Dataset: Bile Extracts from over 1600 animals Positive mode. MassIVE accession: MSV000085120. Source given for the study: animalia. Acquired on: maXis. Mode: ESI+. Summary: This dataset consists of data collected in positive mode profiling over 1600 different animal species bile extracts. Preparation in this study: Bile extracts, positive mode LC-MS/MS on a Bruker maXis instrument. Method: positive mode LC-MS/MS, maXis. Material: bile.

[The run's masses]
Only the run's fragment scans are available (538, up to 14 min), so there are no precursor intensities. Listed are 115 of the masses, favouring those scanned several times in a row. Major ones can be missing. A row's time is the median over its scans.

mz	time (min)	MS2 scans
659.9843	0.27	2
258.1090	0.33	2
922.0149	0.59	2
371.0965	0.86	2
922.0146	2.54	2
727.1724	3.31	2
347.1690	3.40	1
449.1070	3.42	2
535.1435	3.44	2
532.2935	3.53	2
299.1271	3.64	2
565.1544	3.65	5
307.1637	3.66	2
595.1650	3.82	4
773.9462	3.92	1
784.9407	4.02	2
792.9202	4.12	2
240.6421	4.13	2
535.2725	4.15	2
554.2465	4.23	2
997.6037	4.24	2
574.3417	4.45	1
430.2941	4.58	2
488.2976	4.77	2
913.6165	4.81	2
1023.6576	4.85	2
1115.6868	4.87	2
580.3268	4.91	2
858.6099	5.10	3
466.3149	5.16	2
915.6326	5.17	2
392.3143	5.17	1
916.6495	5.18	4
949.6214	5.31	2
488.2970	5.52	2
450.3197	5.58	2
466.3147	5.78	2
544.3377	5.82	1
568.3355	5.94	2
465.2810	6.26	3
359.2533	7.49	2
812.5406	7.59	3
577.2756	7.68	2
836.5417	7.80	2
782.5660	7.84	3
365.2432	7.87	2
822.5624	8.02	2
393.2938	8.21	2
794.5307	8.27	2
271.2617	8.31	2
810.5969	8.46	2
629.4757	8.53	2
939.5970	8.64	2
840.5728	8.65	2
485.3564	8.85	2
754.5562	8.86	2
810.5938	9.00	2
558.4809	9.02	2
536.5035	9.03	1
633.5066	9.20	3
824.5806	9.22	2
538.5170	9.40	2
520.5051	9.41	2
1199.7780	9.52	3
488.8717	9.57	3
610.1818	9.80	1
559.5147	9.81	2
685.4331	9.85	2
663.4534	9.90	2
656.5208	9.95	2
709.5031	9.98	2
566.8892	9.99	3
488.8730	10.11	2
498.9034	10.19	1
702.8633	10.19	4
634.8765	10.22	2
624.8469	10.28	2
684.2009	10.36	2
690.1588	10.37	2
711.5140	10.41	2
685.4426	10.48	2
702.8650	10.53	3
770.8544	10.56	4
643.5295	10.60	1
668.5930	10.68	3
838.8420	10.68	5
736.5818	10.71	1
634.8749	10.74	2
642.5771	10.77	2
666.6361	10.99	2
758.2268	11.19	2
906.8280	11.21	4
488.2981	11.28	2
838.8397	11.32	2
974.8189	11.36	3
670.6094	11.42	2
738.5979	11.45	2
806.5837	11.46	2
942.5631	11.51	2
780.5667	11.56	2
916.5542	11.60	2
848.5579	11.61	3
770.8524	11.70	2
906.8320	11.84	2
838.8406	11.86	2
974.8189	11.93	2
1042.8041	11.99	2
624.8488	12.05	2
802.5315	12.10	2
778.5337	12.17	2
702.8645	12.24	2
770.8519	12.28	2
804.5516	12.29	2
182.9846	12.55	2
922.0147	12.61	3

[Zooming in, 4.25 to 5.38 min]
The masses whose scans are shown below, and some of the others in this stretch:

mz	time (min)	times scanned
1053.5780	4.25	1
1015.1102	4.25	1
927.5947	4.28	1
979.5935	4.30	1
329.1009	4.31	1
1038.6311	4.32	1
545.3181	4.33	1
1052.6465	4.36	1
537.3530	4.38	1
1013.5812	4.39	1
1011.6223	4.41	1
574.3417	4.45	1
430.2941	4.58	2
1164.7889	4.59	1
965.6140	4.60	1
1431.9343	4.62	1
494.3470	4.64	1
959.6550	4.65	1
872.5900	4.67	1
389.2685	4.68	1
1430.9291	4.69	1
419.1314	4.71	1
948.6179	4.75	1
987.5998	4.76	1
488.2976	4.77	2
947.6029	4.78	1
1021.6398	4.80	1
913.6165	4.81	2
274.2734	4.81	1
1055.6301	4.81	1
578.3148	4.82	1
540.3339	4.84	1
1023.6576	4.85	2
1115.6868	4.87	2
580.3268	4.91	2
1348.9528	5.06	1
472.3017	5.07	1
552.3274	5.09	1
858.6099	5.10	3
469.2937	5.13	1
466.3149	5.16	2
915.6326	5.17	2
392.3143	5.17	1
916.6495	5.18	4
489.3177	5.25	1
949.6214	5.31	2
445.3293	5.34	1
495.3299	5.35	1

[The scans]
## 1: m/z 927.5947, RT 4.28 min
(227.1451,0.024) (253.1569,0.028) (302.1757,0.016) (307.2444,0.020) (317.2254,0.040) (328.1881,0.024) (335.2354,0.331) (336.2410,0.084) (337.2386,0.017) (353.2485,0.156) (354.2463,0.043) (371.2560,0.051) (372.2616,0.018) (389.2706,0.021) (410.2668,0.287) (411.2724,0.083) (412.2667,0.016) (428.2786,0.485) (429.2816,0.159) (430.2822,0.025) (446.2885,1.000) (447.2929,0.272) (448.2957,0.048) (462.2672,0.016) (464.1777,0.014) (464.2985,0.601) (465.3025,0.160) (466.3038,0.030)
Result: Ion formula probably C52H83N2O12+. Class: Steroids and steroid derivatives.
Assigned peaks:
- 317.2254 C24H29+
- 335.2354 C24H31O+
- 353.2485 C24H33O2+
- 354.2463 C16H36NO7+
- 371.2560 C24H35O3+
- 410.2668 C26H36NO3+
- 428.2786 C26H38NO4+
- 446.2885 C26H40NO5+
- 464.2985 C26H42NO6+

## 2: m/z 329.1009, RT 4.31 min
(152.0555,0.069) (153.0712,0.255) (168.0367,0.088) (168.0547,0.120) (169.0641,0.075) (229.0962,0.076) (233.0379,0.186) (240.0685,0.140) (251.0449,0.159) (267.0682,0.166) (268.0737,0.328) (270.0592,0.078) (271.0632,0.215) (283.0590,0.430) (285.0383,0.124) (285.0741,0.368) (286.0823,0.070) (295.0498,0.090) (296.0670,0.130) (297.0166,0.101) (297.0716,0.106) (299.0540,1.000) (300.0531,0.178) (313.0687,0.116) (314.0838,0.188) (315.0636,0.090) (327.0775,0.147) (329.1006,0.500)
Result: Likely formula C18H16O6 ([M+H]+, ion C18H17O6+).
Candidates for C18H16O6 [M+H]+, with the chance of each:
- 0.11 4'-Hydroxy-5,6,7-trimethoxyflavone, COc1cc2oc(-c3ccc(O)cc3)cc(=O)c2c(OC)c1OC
- 0.10 6-hydroxy-2-(2,3,4-trimethoxyphenyl)chromen-4-one, COc1ccc(-c2cc(=O)c3cc(O)ccc3o2)c(OC)c1OC
- 0.05 7-hydroxy-2-(2,3,4-trimethoxyphenyl)chromen-4-one, COc1ccc(-c2cc(=O)c3ccc(O)cc3o2)c(OC)c1OC
- 0.04 2-(4-hydroxyphenyl)-6,7,8-trimethoxychromen-4-one, COc1cc2c(=O)cc(-c3ccc(O)cc3)oc2c(OC)c1OC
- 0.70 something else
Assigned peaks:
- 169.0641 C12H9O+
- 268.0737 C16H12O4+•
- 283.0590 C16H11O5+ (loss of C2H6O)
- 285.0383 C15H9O6+ (loss of C3H8)
- 285.0741 C16H13O5+ (loss of C2H4O)
- 296.0670 C17H12O5+•
- 299.0540 C16H11O6+ (loss of C2H6)
- 313.0687 C17H13O6+ (loss of CH4)
- 329.1006 precursor

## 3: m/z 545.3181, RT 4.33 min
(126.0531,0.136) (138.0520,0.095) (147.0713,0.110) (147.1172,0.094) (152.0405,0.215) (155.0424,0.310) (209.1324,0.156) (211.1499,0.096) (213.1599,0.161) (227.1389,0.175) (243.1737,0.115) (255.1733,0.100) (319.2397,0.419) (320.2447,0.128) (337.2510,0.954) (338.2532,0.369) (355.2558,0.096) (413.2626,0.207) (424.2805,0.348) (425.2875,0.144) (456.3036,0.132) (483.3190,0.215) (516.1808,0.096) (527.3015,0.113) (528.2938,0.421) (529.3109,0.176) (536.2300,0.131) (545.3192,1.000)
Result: [M+Na]+ of C28H46N2O7; a weak lead is Asn-CA, CC(CCC(=O)NC(CC(N)=O)C(=O)O)C1CCC2C3C(O)CC4CC(O)CCC4(C)C3CC(O)C12C or something close to it.
Assigned peaks:
- 126.0531 C4H9NNaO2+
- 138.0520 C5H9NNaO2+
- 147.1172 C11H15+
- 155.0424 C4H8N2NaO3+
- 209.1324 C16H17+
- 243.1737 C17H23O+
- 255.1733 C18H23O+
- 483.3190 C27H44N2NaO4+ (loss of CH2O3)
- 528.2938 C28H43NNaO7+ (loss of NH3)
- 545.3192 precursor

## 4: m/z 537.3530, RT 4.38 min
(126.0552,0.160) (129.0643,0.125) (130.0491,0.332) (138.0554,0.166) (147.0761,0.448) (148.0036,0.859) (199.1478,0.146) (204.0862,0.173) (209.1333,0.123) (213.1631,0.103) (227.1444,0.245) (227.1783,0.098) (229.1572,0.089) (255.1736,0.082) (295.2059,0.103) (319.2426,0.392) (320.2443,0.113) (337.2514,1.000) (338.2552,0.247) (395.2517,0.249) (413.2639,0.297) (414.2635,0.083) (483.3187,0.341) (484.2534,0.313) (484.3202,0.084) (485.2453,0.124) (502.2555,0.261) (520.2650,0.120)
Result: The ion is C29H49N2O7+. Class: Steroids and steroid derivatives.
Assigned peaks:
- 126.0552 C6H8NO2+
- 130.0491 C5H8NO3+
- 138.0554 C7H8NO2+
- 147.0761 C5H11N2O3+
- 199.1478 C15H19+
- 204.0862 C8H14NO5+
- 209.1333 C16H17+
- 213.1631 C16H21+
- 227.1783 C17H23+
- 229.1572 C16H21O+
- 255.1736 C18H23O+
- 295.2059 C21H27O+
- 395.2517 C21H35N2O5+
- 413.2639 C21H37N2O6+
- 483.3187 C29H43N2O4+ (loss of 3 H2O)

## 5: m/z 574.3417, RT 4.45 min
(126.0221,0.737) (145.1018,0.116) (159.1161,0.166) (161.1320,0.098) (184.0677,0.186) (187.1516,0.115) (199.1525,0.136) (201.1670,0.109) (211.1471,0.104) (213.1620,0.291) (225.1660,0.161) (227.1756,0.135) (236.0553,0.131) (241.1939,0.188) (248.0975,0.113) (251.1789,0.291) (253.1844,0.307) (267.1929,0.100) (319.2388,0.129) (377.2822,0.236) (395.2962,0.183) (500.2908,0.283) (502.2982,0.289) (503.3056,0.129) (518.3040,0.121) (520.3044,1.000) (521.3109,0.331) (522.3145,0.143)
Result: [M+H]+ of C29H51NO8S; a weak lead is CC(CCC(O)C(C)C(=O)NCCS(=O)(=O)O)C1CCC2C3C(O)CC4CC(O)CCC4(C)C3CC(O)C12C or something close to it. Class: Steroids and steroid derivatives.
Candidates for C29H51NO8S [M+H]+, with the chance of each:
- 0.10 CC(CCC(O)C(C)C(=O)NCCS(=O)(=O)O)C1CCC2C3C(O)CC4CC(O)CCC4(C)C3CC(O)C12C
- 0.90 something else
Assigned peaks:
- 126.0221 C2H8NO3S+
- 145.1018 C11H13+
- 159.1161 C12H15+
- 161.1320 C12H17+
- 187.1516 C11H23S+
- 201.1670 C12H25S+
- 211.1471 C16H19+
- 213.1620 C16H21+
- 225.1660 C14H25S+
- 236.0553 C11H10NO5+
- 241.1939 C18H25+
- 251.1789 C19H23+
- 267.1929 C16H27O3+
- 377.2822 C27H37O+
- 395.2962 C24H43O2S+
- 502.2982 C29H44NO4S+
- 521.3109 C26H49O8S+ (loss of C3H3N)

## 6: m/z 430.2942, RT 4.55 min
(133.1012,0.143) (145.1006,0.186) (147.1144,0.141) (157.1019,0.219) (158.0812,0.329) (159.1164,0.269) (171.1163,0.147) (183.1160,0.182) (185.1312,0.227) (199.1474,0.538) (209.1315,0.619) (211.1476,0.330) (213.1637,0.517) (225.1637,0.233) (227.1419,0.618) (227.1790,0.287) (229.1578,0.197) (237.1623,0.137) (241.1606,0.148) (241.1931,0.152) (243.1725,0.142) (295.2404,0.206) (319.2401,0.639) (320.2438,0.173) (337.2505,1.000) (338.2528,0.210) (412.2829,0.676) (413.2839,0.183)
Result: The ion is C26H40NO4+. Class: Steroids and steroid derivatives.
Assigned peaks:
- 133.1012 C10H13+
- 145.1006 C11H13+
- 158.0812 C7H12NO3+
- 159.1164 C12H15+
- 171.1163 C13H15+
- 183.1160 C14H15+
- 185.1312 C14H17+
- 199.1474 C15H19+
- 209.1315 C16H17+
- 211.1476 C16H19+
- 213.1637 C16H21+
- 225.1637 C17H21+
- 227.1419 C16H19O+
- 227.1790 C17H23+
- 229.1578 C16H21O+
- 237.1623 C18H21+
- 241.1931 C18H25+
- 243.1725 C17H23O+
- 295.2404 C22H31+
- 319.2401 C24H31+
- 337.2505 C24H33O+ (loss of C2H7NO3)
- 412.2829 C26H38NO3+ (loss of H2O)

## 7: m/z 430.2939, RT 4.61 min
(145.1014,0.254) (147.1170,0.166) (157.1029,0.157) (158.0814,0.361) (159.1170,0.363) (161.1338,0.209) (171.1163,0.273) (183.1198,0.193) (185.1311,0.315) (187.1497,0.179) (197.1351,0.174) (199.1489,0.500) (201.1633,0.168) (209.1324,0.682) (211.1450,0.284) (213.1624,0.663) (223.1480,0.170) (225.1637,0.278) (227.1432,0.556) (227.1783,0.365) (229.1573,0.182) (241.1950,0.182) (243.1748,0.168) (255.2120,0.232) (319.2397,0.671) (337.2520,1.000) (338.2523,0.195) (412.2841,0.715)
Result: The ion is C26H40NO4+. Class: Steroids and steroid derivatives.
Assigned peaks:
- 145.1014 C11H13+
- 147.1170 C11H15+
- 158.0814 C7H12NO3+
- 159.1170 C12H15+
- 171.1163 C13H15+
- 185.1311 C14H17+
- 199.1489 C15H19+
- 201.1633 C15H21+
- 209.1324 C16H17+
- 213.1624 C16H21+
- 223.1480 C17H19+
- 225.1637 C17H21+
- 227.1432 C16H19O+
- 227.1783 C17H23+
- 229.1573 C16H21O+
- 241.1950 C18H25+
- 243.1748 C17H23O+
- 319.2397 C24H31+
- 337.2520 C24H33O+ (loss of C2H7NO3)
- 412.2841 C26H38NO3+ (loss of H2O)

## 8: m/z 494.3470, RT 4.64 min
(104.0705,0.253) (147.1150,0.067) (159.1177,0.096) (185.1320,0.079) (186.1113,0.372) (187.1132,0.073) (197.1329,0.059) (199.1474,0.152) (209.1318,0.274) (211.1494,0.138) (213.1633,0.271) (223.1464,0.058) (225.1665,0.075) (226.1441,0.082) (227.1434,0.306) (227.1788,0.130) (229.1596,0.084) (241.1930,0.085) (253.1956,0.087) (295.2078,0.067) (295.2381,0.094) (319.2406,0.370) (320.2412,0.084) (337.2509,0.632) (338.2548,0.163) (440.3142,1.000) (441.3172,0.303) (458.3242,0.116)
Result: The ion is C28H48NO6+. Class: Steroids and steroid derivatives.
Assigned peaks:
- 104.0705 C4H10NO2+
- 185.1320 C14H17+
- 186.1113 C9H16NO3+
- 197.1329 C15H17+
- 199.1474 C15H19+
- 209.1318 C16H17+
- 213.1633 C16H21+
- 223.1464 C17H19+
- 226.1441 C12H20NO3+
- 227.1434 C16H19O+
- 227.1788 C17H23+
- 229.1596 C16H21O+
- 241.1930 C18H25+
- 253.1956 C19H25+
- 440.3142 C28H42NO3+ (loss of 3 H2O)
- 458.3242 C28H44NO4+ (loss of 2 H2O)

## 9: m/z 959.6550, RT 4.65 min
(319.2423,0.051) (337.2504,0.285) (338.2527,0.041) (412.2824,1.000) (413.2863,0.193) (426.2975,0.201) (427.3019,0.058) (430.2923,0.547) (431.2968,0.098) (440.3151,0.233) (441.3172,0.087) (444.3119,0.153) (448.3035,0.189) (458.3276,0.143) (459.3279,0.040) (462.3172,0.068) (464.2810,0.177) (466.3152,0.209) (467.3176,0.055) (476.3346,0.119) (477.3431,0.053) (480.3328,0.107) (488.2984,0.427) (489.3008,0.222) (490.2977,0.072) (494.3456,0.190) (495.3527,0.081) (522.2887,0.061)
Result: Ion formula probably C54H91N2O12+.
Candidates for C27H45NO6 [2M+H]+, with the chance of each:
- 0.13 COC1CC2CC(O)CCC2(C)C2CC(O)C3(C)C(C(C)CCC(=O)NCC(=O)O)CCC3C12
- 0.04 COC1CC2C(C(O)CC3CC(O)CCC32C)C2CCC(C(C)CCC(=O)NCC(=O)O)C12C
- 0.04 COC1CCC2(C)C(C1)CC(O)C1C2CC(O)C2(C)C(C(C)CCC(=O)NCC(=O)O)CCC12
- 0.79 something else
Assigned peaks:
- 319.2423 C24H31+
- 337.2504 C24H33O+
- 412.2824 C26H38NO3+
- 426.2975 C27H40NO3+
- 430.2923 C26H40NO4+
- 440.3151 C28H42NO3+
- 448.3035 C26H42NO5+
- 466.3152 C26H44NO6+
- 476.3346 C28H46NO5+
- 480.3328 C27H46NO6+
- 488.2984 C28H42NO6+
- 490.2977 C24H44NO9+
- 494.3456 C28H48NO6+
- 495.3527 C25H51O9+

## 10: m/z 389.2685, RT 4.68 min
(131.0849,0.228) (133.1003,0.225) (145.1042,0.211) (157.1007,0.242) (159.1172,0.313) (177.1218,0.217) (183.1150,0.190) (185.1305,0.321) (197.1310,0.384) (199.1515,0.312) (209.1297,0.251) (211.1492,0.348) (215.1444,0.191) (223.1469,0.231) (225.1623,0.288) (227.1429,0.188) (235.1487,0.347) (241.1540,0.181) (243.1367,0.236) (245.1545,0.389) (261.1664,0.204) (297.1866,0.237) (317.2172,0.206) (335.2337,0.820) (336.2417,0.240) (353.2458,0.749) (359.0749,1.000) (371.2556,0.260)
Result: The ion is C24H37O4+.

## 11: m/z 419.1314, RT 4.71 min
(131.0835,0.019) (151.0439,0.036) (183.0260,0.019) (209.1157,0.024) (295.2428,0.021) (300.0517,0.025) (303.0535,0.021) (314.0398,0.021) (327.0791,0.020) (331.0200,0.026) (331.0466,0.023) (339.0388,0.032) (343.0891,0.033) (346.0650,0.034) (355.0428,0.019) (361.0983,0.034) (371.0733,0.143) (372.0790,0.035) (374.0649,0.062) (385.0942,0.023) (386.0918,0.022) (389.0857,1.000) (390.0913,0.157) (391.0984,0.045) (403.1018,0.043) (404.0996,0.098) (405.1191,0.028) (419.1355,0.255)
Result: [M+H]+ of C21H22O9; a weak lead is 7-Hydroxy-3,3',4',5,6,8-hexamethoxyflavone, COc1ccc(-c2oc3c(OC)c(O)c(OC)c(OC)c3c(=O)c2OC)cc1OC or something close to it. Class: Flavonoids.
Assigned peaks:
- 371.0733 C19H15O8+
- 389.0857 C19H17O9+ (loss of C2H6)
- 403.1018 C20H19O9+ (loss of CH4)
- 419.1355 precursor

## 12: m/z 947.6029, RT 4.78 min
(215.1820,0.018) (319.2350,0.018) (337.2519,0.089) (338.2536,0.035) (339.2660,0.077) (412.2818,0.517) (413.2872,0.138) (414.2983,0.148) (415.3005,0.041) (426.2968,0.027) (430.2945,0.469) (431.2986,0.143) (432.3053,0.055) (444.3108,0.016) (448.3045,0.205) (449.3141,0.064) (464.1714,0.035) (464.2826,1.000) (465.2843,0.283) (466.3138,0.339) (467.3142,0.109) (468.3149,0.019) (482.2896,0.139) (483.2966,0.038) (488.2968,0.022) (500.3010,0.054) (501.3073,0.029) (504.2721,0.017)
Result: Ion formula probably C52H87N2O11S+.
Candidates for C52H86N2O11S [M+H]+, with the chance of each:
- 0.47 CC(CCC(=O)NCCS(=O)(=O)O)C1CCC2C3C(O)CC4CC(OC(=O)CNC(=O)CCC(C)C5CCC6C7C(O)CC8CC(O)CCC8(C)C7CC(O)C56C)CCC4(C)C3CCC12C
- 0.53 something else
Assigned peaks:
- 339.2660 C24H35O+
- 412.2818 C26H38NO3+
- 414.2983 C26H40NO3+
- 449.3141 C29H41N2O2+

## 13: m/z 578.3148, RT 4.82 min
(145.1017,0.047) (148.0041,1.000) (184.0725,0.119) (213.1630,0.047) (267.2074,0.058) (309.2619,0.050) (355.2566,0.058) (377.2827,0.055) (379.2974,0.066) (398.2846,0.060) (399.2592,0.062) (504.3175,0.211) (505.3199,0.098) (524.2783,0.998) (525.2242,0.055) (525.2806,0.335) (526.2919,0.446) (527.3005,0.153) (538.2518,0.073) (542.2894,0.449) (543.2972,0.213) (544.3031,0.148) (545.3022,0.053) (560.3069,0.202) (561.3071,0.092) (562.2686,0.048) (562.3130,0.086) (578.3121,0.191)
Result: Mass differences fit H2O to 560.3069, C2H2O3 to 504.3175.

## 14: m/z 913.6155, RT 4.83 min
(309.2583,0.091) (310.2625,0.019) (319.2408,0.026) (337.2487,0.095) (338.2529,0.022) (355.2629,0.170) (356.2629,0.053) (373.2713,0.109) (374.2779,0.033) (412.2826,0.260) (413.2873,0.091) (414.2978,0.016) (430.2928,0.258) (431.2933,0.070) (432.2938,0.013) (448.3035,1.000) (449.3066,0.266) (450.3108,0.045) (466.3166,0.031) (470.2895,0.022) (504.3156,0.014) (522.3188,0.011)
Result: Ion formula probably C52H85N2O11+. This scan alone may not settle the call.
Candidates for C52H84N2O11 [M+H]+, with the chance of each:
- 0.32 CC(CCC(=O)NCC(=O)OC1CCC2(C)C(C1)CC(O)C1C2CC(O)C2(C)C(C(C)CCC(=O)NCC(=O)O)CCC12)C1CCC2C3C(O)CC4CC(O)CCC4(C)C3CC(O)C12C
- 0.68 something else
Assigned peaks:
- 309.2583 C23H33+
- 337.2487 C19H33N2O3+
- 355.2629 C24H35O2+
- 373.2713 C24H37O3+
- 412.2826 C26H38NO3+
- 430.2928 C26H40NO4+
- 448.3035 C26H42NO5+

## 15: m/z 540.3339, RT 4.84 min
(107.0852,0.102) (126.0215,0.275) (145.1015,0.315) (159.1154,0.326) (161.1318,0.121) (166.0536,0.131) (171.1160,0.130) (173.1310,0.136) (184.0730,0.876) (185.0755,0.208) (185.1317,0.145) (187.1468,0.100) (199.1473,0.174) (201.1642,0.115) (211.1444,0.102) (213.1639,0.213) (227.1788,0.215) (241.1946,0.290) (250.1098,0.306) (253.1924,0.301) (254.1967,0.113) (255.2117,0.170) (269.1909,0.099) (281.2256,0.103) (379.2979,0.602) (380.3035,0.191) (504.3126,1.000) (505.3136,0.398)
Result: Precursor ion composition C29H50NO6S+; no structure assigned.
Assigned peaks:
- 107.0852 C8H11+
- 126.0215 C2H8NO3S+
- 145.1015 C11H13+
- 159.1154 C12H15+
- 161.1318 C12H17+
- 166.0536 C5H12NO3S+
- 171.1160 C13H15+
- 173.1310 C13H17+
- 185.1317 C14H17+
- 187.1468 C14H19+
- 199.1473 C15H19+
- 201.1642 C15H21+
- 213.1639 C16H21+
- 227.1788 C17H23+
- 241.1946 C18H25+
- 250.1098 C10H20NO4S+
- 281.2256 C21H29+
- 379.2979 C27H39O+
- 504.3126 C29H46NO4S+ (loss of 2 H2O)

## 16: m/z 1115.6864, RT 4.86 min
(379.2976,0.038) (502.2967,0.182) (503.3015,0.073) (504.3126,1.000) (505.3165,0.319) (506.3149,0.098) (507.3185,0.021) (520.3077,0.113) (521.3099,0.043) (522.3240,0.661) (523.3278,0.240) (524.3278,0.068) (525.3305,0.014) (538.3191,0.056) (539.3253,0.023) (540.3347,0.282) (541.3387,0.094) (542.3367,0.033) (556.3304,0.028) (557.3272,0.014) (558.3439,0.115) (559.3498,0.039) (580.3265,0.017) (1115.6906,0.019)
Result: The ion is C58H103N2O14S2+.

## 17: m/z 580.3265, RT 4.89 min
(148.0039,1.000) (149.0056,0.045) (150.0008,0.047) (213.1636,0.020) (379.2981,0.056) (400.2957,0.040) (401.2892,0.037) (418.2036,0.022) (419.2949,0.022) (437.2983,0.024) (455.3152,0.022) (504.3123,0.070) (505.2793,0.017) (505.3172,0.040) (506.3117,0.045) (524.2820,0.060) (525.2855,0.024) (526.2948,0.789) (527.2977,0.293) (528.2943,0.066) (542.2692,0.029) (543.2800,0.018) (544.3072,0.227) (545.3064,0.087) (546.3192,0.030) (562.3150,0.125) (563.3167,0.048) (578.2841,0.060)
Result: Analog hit: (((3a,7a,14a)-3,7,14-trihydroxy-24-oxocholan-24-yl)amino)ethanesulfonic acid | CC(CCC(=O)NCCS(=O)(=O)O)C1CCC2(O)C3C(O)CC4CC(O)CCC4(C)C3CCC12C | [M+Na]+ | delta +42.0470 | +C3H6. Likely C29H51NO7S, observed as [M+Na]+. The formula is firmer than the structure.
Assigned peaks:
- 148.0039 C2H7NNaO3S+
- 213.1636 C16H21+
- 562.3150 C29H49NNaO6S+ (loss of H2O)

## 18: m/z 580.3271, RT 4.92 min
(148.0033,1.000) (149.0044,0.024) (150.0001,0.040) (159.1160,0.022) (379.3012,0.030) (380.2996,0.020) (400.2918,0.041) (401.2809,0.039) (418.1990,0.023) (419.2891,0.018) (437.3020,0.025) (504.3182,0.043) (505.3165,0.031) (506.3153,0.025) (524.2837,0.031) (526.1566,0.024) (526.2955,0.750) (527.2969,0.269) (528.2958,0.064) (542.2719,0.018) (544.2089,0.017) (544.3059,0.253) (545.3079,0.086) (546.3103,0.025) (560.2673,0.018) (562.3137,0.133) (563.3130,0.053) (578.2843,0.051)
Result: Level 3: related to the [M+Na]+ ion of (((3a,7a,14a)-3,7,14-trihydroxy-24-oxocholan-24-yl)amino)ethanesulfonic acid, CC(CCC(=O)NCCS(=O)(=O)O)C1CCC2(O)C3C(O)CC4CC(O)CCC4(C)C3CCC12C, with +C3H6 (+42.0470 Da). So [M+Na]+ of C29H51NO7S. The link is tentative.
Assigned peaks:
- 159.1160 C12H15+
- 506.3153 C25H48NO7S+ (loss of C4H3Na)
- 562.3137 C29H49NNaO6S+ (loss of H2O)

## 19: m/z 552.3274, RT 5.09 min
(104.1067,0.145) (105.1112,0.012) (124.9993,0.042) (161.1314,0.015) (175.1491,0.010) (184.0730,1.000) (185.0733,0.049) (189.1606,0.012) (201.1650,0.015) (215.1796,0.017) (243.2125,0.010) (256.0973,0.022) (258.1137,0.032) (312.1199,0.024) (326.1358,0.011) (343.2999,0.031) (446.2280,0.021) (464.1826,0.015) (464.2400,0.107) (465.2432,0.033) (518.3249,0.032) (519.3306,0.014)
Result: Likely formula C26H50NO9P ([M+H]+, ion C26H51NO9P+).
Assigned peaks:
- 104.1067 C5H14NO+
- 124.9993 C2H6O4P+
- 184.0730 C5H15NO4P+
- 464.2400 C21H39NO8P+ (loss of C5H12O)

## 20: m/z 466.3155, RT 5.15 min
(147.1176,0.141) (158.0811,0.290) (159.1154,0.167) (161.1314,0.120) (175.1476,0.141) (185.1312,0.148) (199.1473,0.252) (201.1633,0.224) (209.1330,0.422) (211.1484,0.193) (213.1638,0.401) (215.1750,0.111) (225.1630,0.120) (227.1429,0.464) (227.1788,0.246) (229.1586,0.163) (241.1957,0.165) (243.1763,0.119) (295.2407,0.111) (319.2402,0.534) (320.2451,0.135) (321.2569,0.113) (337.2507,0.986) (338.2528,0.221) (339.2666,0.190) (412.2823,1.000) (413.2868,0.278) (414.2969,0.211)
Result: [M+H]+, C26H43NO6, CC(CCC(=O)NCC(=O)O)C1CCC2C3C(O)CC4CC(O)CCC4(C)C3CC(O)C12C, glycocholic acid [level 2]. Class: Lipids and lipid-like molecules > Steroids and steroid derivatives.
Assigned peaks:
- 158.0811 C7H12NO3+ (piece *C(C)CCC(=O)NCC(=O)O)
- 159.1154 C12H15+
- 161.1314 C12H17+
- 185.1312 C14H17+
- 199.1473 C15H19+
- 201.1633 C15H21+
- 209.1330 C16H17+
- 211.1484 C16H19+
- 213.1638 C16H21+
- 225.1630 C17H21+
- 227.1429 C16H19O+
- 227.1788 C17H23+
- 229.1586 C16H21O+
- 241.1957 C18H25+
- 319.2402 C24H31+
- 337.2507 C24H33O+
- 412.2823 C26H38NO3+ (loss of 3 H2O)

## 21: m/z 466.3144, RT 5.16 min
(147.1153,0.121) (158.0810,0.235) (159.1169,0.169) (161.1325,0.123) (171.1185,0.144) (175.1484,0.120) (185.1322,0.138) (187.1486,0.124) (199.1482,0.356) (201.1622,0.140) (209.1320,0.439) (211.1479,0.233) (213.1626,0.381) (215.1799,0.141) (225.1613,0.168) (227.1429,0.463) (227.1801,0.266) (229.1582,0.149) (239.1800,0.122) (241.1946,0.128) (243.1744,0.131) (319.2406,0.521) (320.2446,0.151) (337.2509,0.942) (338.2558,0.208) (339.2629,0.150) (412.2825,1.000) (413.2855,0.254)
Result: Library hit: glycocholic acid; C26H43NO6; [M+H]+; CC(CCC(=O)NCC(=O)O)C1CCC2C3C(O)CC4CC(O)CCC4(C)C3CC(O)C12C. Isomers are not excluded. Compound class: Steroids and steroid derivatives.
Assigned peaks:
- 147.1153 C11H15+
- 158.0810 C7H12NO3+ (piece *C(C)CCC(=O)NCC(=O)O)
- 159.1169 C12H15+
- 161.1325 C12H17+
- 185.1322 C14H17+
- 187.1486 C14H19+
- 199.1482 C15H19+
- 201.1622 C15H21+
- 209.1320 C16H17+
- 211.1479 C16H19+
- 213.1626 C16H21+
- 227.1429 C16H19O+
- 227.1801 C17H23+
- 229.1582 C16H21O+
- 239.1800 C18H23+
- 241.1946 C18H25+
- 243.1744 C17H23O+
- 319.2406 C24H31+
- 337.2509 C24H33O+
- 412.2825 C26H38NO3+ (loss of 3 H2O)

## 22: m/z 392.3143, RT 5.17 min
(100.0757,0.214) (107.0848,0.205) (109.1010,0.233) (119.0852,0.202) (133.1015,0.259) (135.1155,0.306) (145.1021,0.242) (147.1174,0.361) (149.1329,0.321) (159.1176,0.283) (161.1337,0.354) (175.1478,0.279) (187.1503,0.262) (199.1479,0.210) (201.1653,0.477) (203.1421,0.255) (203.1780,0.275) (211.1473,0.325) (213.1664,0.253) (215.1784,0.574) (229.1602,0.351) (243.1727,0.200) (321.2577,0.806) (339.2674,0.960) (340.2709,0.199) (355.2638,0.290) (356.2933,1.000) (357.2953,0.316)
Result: The ion is C24H42NO3+. Class: Steroids and steroid derivatives.
Assigned peaks:
- 100.0757 C5H10NO+
- 107.0848 C8H11+
- 109.1010 C8H13+
- 119.0852 C9H11+
- 133.1015 C10H13+
- 135.1155 C10H15+
- 147.1174 C11H15+
- 149.1329 C11H17+
- 175.1478 C13H19+
- 199.1479 C15H19+
- 203.1421 C14H19O+
- 203.1780 C15H23+
- 211.1473 C16H19+
- 215.1784 C16H23+
- 321.2577 C24H33+
- 339.2674 C24H35O+ (loss of 2 H2O + NH3)
- 356.2933 C24H38NO+ (loss of 2 H2O)

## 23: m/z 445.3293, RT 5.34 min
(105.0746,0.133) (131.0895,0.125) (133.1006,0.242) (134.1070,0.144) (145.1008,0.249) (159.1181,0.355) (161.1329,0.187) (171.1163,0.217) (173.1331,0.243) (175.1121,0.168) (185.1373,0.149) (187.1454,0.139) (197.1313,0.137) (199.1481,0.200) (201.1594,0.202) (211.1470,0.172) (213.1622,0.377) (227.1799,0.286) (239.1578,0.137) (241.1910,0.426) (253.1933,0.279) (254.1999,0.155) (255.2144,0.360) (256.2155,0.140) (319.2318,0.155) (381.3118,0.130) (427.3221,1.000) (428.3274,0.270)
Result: Likely formula C28H48O6 ([M+H-2H2O]+, ion C28H45O4+).
Assigned peaks:
- 133.1006 C10H13+
- 145.1008 C11H13+
- 161.1329 C12H17+
- 171.1163 C13H15+
- 173.1331 C13H17+
- 175.1121 C12H15O+
- 197.1313 C15H17+
- 199.1481 C15H19+
- 211.1470 C16H19+
- 213.1622 C16H21+
- 227.1799 C17H23+
- 253.1933 C19H25+
- 381.3118 C27H41O+ (loss of CH2O2 + H2O)
- 427.3221 C28H43O3+ (loss of H2O)

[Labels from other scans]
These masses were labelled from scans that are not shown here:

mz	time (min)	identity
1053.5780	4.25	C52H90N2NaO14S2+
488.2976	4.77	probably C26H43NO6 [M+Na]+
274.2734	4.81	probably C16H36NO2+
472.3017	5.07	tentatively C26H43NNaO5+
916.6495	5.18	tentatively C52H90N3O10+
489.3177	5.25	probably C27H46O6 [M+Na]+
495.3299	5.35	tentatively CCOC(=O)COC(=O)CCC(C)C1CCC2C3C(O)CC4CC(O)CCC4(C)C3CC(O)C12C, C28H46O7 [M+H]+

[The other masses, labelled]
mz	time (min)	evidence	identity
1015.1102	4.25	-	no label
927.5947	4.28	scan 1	tentatively C52H83N2O12+
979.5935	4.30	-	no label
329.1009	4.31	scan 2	probably C18H16O6 [M+H]+
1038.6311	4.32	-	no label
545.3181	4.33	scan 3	tentatively Asn-CA or an isomer, C28H46N2O7 [M+Na]+
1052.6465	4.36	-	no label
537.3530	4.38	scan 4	C29H49N2O7+
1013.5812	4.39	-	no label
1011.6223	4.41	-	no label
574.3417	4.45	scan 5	tentatively CC(CCC(O)C(C)C(=O)NCCS(=O)(=O)O)C1CCC2C3C(O)CC4CC(O)CCC4(C)C3CC(O)C12C or an isomer, C29H51NO8S [M+H]+
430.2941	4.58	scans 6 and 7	C26H40NO4+
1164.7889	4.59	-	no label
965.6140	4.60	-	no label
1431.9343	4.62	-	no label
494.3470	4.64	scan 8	C28H48NO6+
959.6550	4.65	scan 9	tentatively C54H91N2O12+
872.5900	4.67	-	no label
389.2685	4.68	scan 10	probably C24H37O4+
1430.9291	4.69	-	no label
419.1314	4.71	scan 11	tentatively 7-Hydroxy-3,3',4',5,6,8-hexamethoxyflavone or an isomer, C21H22O9 [M+H]+
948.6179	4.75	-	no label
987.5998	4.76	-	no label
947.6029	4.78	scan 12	tentatively C52H87N2O11S+
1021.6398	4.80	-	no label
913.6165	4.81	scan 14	tentatively C52H85N2O11+
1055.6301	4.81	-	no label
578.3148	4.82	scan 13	no label
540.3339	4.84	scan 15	C29H50NO6S+
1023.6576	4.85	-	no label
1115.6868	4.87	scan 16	probably C58H103N2O14S2+
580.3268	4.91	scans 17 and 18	probably C29H51NO7S [M+Na]+
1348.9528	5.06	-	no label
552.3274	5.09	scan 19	probably C26H50NO9P [M+H]+
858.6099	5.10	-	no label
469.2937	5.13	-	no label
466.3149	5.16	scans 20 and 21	putatively glycocholic acid, C26H43NO6 [M+H]+
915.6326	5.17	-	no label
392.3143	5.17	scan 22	C24H42NO3+
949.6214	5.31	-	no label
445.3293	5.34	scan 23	probably C28H48O6 [M+H-2H2O]+